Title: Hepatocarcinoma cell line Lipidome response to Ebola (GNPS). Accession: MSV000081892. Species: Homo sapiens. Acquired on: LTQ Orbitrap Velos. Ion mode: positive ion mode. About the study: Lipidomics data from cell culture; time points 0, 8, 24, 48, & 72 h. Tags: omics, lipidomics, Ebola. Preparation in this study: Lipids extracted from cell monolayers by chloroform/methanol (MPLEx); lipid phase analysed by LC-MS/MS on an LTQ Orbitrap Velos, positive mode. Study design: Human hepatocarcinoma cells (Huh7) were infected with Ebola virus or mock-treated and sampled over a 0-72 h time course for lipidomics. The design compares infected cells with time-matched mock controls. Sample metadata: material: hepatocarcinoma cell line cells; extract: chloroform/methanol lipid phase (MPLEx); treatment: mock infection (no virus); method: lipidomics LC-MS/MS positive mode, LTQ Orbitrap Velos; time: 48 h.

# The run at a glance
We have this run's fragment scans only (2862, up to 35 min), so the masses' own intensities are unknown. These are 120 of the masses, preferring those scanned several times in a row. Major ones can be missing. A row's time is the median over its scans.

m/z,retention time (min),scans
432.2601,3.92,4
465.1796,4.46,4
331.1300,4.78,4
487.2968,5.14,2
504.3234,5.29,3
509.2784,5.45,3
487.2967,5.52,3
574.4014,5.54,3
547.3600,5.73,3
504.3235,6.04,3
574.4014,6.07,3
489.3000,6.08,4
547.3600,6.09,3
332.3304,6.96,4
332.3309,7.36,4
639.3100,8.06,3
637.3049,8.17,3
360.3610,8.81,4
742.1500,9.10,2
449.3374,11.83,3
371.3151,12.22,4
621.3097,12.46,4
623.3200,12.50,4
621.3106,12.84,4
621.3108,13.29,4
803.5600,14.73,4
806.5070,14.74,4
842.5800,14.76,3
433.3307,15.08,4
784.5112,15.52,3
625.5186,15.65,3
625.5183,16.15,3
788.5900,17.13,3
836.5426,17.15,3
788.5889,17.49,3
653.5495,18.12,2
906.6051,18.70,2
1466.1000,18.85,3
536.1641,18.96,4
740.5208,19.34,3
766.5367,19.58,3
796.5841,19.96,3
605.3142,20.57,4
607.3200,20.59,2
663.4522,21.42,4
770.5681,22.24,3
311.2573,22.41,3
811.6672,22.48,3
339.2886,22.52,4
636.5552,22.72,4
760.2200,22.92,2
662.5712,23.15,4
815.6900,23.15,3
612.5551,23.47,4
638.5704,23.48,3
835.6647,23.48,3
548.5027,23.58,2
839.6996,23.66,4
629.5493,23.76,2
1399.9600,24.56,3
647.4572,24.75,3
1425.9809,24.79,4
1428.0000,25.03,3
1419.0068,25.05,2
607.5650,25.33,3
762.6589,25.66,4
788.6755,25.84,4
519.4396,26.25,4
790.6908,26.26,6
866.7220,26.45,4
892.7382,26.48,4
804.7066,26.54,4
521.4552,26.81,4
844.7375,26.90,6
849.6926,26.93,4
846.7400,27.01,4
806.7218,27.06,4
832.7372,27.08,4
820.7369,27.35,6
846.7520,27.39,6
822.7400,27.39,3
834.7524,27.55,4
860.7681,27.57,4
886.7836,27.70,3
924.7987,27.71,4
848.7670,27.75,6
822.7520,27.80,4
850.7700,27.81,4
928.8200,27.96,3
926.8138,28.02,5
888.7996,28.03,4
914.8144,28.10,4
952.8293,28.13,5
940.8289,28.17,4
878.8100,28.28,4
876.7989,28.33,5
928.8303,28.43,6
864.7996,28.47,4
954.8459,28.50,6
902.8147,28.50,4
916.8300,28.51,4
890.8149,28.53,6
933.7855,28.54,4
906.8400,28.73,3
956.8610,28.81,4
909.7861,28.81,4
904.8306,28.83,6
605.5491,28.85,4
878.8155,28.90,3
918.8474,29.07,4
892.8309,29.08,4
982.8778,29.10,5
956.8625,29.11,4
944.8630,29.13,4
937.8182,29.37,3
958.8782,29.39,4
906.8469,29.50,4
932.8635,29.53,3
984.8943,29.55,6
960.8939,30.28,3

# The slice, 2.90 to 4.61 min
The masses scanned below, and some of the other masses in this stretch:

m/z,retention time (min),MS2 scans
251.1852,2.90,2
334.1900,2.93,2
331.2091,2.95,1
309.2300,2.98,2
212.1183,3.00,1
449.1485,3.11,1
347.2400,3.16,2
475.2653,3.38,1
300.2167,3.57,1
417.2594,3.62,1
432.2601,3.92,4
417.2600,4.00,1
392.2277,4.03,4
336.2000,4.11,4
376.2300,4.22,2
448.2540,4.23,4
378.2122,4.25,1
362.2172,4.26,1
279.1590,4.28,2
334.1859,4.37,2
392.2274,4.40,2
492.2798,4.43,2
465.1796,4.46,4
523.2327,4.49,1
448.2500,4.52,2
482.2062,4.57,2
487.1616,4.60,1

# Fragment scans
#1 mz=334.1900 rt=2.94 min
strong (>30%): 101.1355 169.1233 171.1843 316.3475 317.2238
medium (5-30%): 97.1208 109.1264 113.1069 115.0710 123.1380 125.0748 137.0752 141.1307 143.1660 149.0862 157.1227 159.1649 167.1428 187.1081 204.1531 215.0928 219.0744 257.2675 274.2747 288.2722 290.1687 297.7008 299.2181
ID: By mass alone: 157.1227 C9H17O2+, 113.1069 C6H13N2+. No formula scored well. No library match.

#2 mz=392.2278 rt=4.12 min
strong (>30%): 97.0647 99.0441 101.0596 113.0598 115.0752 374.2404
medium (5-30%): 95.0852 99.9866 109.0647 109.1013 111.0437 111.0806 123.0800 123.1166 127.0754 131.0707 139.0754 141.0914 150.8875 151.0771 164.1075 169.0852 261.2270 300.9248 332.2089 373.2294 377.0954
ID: Tentative composition C18H34NO8+.
Fragment ions:
  169.0852 C9H13O3+
  164.1075 C10H14NO+
  141.0914 C8H13O2+
  139.0754 C8H11O2+
  131.0707 C6H11O3+
  127.0754 C7H11O2+
  123.1166 C9H15+
  123.0800 C8H11O+
  115.0752 C6H11O2+
  113.0598 C6H9O2+
  111.0806 C7H11O+
  111.0437 C6H7O2+
  109.1013 C8H13+
  109.0647 C7H9O+
  101.0596 C5H9O2+
  99.0441 C5H7O2+
  97.0647 C6H9O+
  95.0852 C7H11+

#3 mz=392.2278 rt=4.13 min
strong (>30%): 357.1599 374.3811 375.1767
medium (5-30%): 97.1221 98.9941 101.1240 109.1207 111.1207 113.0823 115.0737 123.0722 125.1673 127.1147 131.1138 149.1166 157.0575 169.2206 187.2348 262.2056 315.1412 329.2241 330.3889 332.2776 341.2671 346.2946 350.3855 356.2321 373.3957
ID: Tentative composition C18H34NO8+. This scan alone may not settle the call. Much of the strong signal is not assigned to this ion.

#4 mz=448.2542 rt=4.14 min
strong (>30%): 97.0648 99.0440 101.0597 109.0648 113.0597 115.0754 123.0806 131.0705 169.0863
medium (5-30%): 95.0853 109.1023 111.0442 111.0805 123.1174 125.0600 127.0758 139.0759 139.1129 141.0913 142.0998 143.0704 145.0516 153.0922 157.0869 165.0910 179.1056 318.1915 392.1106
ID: Tentative composition C21H38NO9+.
Fragment ions:
  318.1915 C15H28NO6+
  169.0863 C9H13O3+
  165.0910 C10H13O2+
  157.0869 C8H13O3+
  143.0704 C7H11O3+
  141.0913 C8H13O2+
  139.0759 C8H11O2+
  131.0705 C6H11O3+
  127.0758 C7H11O2+
  125.0600 C7H9O2+
  123.1174 C9H15+
  123.0806 C8H11O+
  115.0754 C6H11O2+
  113.0597 C6H9O2+
  111.0805 C7H11O+
  111.0442 C6H7O2+
  109.0648 C7H9O+
  101.0597 C5H9O2+
  99.0440 C5H7O2+
  97.0648 C6H9O+
  95.0853 C7H11+

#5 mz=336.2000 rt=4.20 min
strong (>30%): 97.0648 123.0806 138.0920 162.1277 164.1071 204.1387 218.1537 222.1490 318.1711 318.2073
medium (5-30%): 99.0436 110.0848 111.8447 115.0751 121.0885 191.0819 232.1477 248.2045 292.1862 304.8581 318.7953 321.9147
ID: By mass alone: 164.1071 C10H14NO+, 162.1277 C11H16N+, 138.0920 C8H12NO+, 123.0806 C8H11O+, 97.0648 C6H9O+. No formula scored well. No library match.

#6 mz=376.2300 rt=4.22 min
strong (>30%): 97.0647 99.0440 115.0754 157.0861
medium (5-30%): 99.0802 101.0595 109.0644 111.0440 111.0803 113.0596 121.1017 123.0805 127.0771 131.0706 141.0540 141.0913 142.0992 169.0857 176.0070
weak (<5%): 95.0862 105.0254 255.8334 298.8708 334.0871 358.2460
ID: Candidate ion formulas, none certain: C16H35NNaO7+, score 0.83. If right, neutral C16H35NO7, [M+Na]+. If C16H35NNaO7+: peaks explained: 169.0857 C9H13O3+, 157.0861 C8H13O3+, 141.0913 C8H13O2+, 141.0540 C7H9O3+, 131.0706 C6H11O3+, 123.0805 C8H11O+, 121.1017 C9H13+, 115.0754 C6H11O2+, 113.0596 C6H9O2+, 111.0803 C7H11O+, 111.0440 C6H7O2+, 109.0644 C7H9O+, 101.0595 C5H9O2+, 99.0802 C6H11O+, 99.0440 C5H7O2+, 97.0647 C6H9O+, 95.0862 C7H11+. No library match.

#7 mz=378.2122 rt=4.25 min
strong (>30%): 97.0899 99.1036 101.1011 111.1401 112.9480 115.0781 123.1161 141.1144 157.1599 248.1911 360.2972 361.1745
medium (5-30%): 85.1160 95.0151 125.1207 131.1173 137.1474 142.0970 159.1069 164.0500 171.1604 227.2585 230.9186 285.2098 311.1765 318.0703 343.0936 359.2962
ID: By mass alone: 171.1604 C8H19N4+, 142.0970 C6H12N3O+. No formula scored well. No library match.

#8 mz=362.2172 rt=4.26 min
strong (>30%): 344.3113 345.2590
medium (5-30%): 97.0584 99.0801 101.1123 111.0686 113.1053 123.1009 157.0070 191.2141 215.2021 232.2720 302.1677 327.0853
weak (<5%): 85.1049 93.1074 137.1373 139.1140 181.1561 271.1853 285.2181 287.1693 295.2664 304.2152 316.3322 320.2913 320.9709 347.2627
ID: Ion formula C17H32NO7+; adduct and structure open. This scan alone may not settle the call. Much of the strong signal is not assigned to this ion.

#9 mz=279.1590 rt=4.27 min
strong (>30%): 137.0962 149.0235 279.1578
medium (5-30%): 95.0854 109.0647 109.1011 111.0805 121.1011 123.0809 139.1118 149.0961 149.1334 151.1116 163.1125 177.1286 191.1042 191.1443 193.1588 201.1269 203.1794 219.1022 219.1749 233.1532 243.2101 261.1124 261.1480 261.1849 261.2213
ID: Ion C16H23O4+, likely [M+H]+ of C16H22O4; structure open.
Fragment ions:
  279.1578 C16H23O4+ precursor
  261.1480 C16H21O3+
  233.1532 C15H21O2+
  219.1022 C13H15O3+
  201.1269 C14H17O+
  193.1588 C13H21O+
  163.1125 C11H15O+
  151.1116 C10H15O+
  149.1334 C11H17+
  149.0961 C10H13O+
  149.0235 C8H5O3+
  139.1118 C9H15O+
  137.0962 C9H13O+
  123.0809 C8H11O+
  121.1011 C9H13+
  111.0805 C7H11O+
  109.1011 C8H13+
  109.0647 C7H9O+
  95.0854 C7H11+
Structure candidates for C16H22O4 [M+H]+, most likely first:
  Dibutyl phthalate, CCCCOC(=O)c1ccccc1C(=O)OCCCC: 12%
  something else: 88%

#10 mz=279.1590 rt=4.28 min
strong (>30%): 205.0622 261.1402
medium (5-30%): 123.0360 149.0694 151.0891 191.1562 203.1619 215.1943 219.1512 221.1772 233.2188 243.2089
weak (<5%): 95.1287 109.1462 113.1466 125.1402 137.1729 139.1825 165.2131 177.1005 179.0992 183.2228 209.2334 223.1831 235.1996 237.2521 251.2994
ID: Ion formula C16H23O4+; adduct and structure open. This scan alone may not settle the call. Much of the strong signal is not assigned to this ion.

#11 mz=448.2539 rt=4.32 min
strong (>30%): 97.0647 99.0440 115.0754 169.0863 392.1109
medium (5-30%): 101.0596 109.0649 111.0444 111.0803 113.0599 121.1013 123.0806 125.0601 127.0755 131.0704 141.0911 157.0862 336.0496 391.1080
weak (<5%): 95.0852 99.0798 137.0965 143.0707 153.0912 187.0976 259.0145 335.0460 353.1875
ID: By mass alone: 157.0862 C8H13O3+, 141.0911 C8H13O2+, 131.0704 C6H11O3+, 127.0755 C7H11O2+, 125.0601 C7H9O2+, 123.0806 C8H11O+, 121.1013 C9H13+, 115.0754 C6H11O2+, 113.0599 C6H9O2+, 111.0803 C7H11O+, 111.0444 C6H7O2+, 109.0649 C7H9O+, 101.0596 C5H9O2+, 99.0440 C5H7O2+, 97.0647 C6H9O+. No formula scored well. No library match.

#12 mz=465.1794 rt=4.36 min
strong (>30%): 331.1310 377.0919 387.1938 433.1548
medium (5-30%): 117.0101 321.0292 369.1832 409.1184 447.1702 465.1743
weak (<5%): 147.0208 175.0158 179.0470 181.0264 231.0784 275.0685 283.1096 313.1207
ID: Precursor loses CH4O to 433.1548, C4H8 to 409.1184. Candidate ion formulas, none certain: C20H35O8P2+, score 0.61. If right, neutral C20H34O8P2, [M+H]+. If C20H35O8P2+: assigned product ions: 447.1702 C20H33O7P2+, 433.1548 C19H31O7P2+, 409.1184 C16H27O8P2+, 377.0919 C15H23O7P2+, 369.1832 C19H30O5P+, 321.0292 C11H15O7P2+, 313.1207 C15H22O5P+, 181.0264 C5H10O5P+. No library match.

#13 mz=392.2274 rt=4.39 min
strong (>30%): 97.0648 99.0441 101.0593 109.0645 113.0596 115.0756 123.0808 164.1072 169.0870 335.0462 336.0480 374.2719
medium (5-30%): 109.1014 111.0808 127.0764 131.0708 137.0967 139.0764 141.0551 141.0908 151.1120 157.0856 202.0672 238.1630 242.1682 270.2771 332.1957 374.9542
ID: Tentative composition C18H34NO8+. This scan alone may not settle the call.
Fragment ions:
  169.0870 C9H13O3+
  164.1072 C10H14NO+
  157.0856 C8H13O3+
  151.1120 C10H15O+
  141.0908 C8H13O2+
  141.0551 C7H9O3+
  139.0764 C8H11O2+
  137.0967 C9H13O+
  131.0708 C6H11O3+
  127.0764 C7H11O2+
  123.0808 C8H11O+
  115.0756 C6H11O2+
  113.0596 C6H9O2+
  111.0808 C7H11O+
  109.1014 C8H13+
  109.0645 C7H9O+
  101.0593 C5H9O2+
  99.0441 C5H7O2+
  97.0648 C6H9O+

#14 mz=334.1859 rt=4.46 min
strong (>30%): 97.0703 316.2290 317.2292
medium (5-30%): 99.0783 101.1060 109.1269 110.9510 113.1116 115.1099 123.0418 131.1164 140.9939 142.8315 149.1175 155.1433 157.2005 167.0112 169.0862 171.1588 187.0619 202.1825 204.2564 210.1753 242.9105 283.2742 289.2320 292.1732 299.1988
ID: By mass alone: 155.1433 C10H19O+, 149.1175 C7H17O3+. No formula scored well. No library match.

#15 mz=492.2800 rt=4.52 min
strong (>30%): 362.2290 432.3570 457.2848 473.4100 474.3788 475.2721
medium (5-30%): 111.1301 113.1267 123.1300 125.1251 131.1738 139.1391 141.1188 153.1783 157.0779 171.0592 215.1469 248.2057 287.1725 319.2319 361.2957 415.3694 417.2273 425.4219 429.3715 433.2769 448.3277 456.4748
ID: Ion formula C23H42NO10+; adduct and structure open. This scan alone may not settle the call. Much of the strong signal is not assigned to this ion.

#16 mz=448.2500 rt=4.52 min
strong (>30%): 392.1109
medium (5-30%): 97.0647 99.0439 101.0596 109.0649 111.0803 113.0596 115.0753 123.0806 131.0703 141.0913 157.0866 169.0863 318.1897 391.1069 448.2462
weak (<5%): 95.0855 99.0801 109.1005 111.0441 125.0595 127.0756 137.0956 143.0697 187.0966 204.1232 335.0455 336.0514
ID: By mass alone: 157.0866 C8H13O3+, 141.0913 C8H13O2+, 131.0703 C6H11O3+, 123.0806 C8H11O+, 115.0753 C6H11O2+, 113.0596 C6H9O2+, 109.0649 C7H9O+, 101.0596 C5H9O2+, 99.0439 C5H7O2+, 97.0647 C6H9O+. No formula scored well. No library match.

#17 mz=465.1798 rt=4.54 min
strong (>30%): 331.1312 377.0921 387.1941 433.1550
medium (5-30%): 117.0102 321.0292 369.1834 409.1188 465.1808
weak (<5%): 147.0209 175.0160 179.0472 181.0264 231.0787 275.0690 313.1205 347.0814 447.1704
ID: Precursor loses CH4O to 433.1550, C4H8 to 409.1188. Candidate ion formulas, none certain: C20H35O8P2+, score 0.49. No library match.

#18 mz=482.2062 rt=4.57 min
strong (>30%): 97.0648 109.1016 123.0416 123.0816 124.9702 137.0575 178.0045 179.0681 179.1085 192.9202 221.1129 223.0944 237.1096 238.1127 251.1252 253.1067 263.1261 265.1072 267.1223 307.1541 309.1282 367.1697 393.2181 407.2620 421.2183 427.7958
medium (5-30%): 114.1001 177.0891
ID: By mass alone: 109.1016 C8H13+, 97.0648 C6H9O+. No formula scored well. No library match.

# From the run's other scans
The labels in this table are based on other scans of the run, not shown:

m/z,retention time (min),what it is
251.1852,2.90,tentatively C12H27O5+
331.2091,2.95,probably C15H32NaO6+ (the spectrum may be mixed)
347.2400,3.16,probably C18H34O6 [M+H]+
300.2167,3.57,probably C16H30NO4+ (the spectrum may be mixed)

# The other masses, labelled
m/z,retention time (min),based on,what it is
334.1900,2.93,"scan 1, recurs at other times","unlabelled (perhaps background, or a peak's tail)"
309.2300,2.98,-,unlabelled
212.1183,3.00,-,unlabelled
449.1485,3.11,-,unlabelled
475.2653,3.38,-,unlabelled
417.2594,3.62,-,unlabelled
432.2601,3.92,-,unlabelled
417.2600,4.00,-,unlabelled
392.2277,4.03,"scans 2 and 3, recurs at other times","tentatively C18H34NO8+ (perhaps background, or a peak's tail)"
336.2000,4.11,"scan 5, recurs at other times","unlabelled (perhaps background, or a peak's tail)"
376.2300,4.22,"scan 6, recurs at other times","unlabelled (perhaps background, or a peak's tail)"
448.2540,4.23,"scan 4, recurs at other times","tentatively C21H38NO9+ (perhaps background, or a peak's tail)"
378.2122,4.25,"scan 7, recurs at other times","unlabelled (perhaps background, or a peak's tail)"
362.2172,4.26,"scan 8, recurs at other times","probably C17H32NO7+ (the spectrum may be mixed) (perhaps background, or a peak's tail)"
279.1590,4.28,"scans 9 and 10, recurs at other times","probably C16H22O4 [M+H]+ (perhaps background, or a peak's tail)"
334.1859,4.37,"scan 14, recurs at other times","unlabelled (perhaps background, or a peak's tail)"
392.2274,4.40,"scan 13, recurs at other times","tentatively C18H34NO8+ (perhaps background, or a peak's tail)"
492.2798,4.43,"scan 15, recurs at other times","probably C23H42NO10+ (the spectrum may be mixed) (perhaps background, or a peak's tail)"
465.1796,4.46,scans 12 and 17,unlabelled
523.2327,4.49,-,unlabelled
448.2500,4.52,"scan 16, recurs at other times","unlabelled (perhaps background, or a peak's tail)"
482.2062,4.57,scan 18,unlabelled
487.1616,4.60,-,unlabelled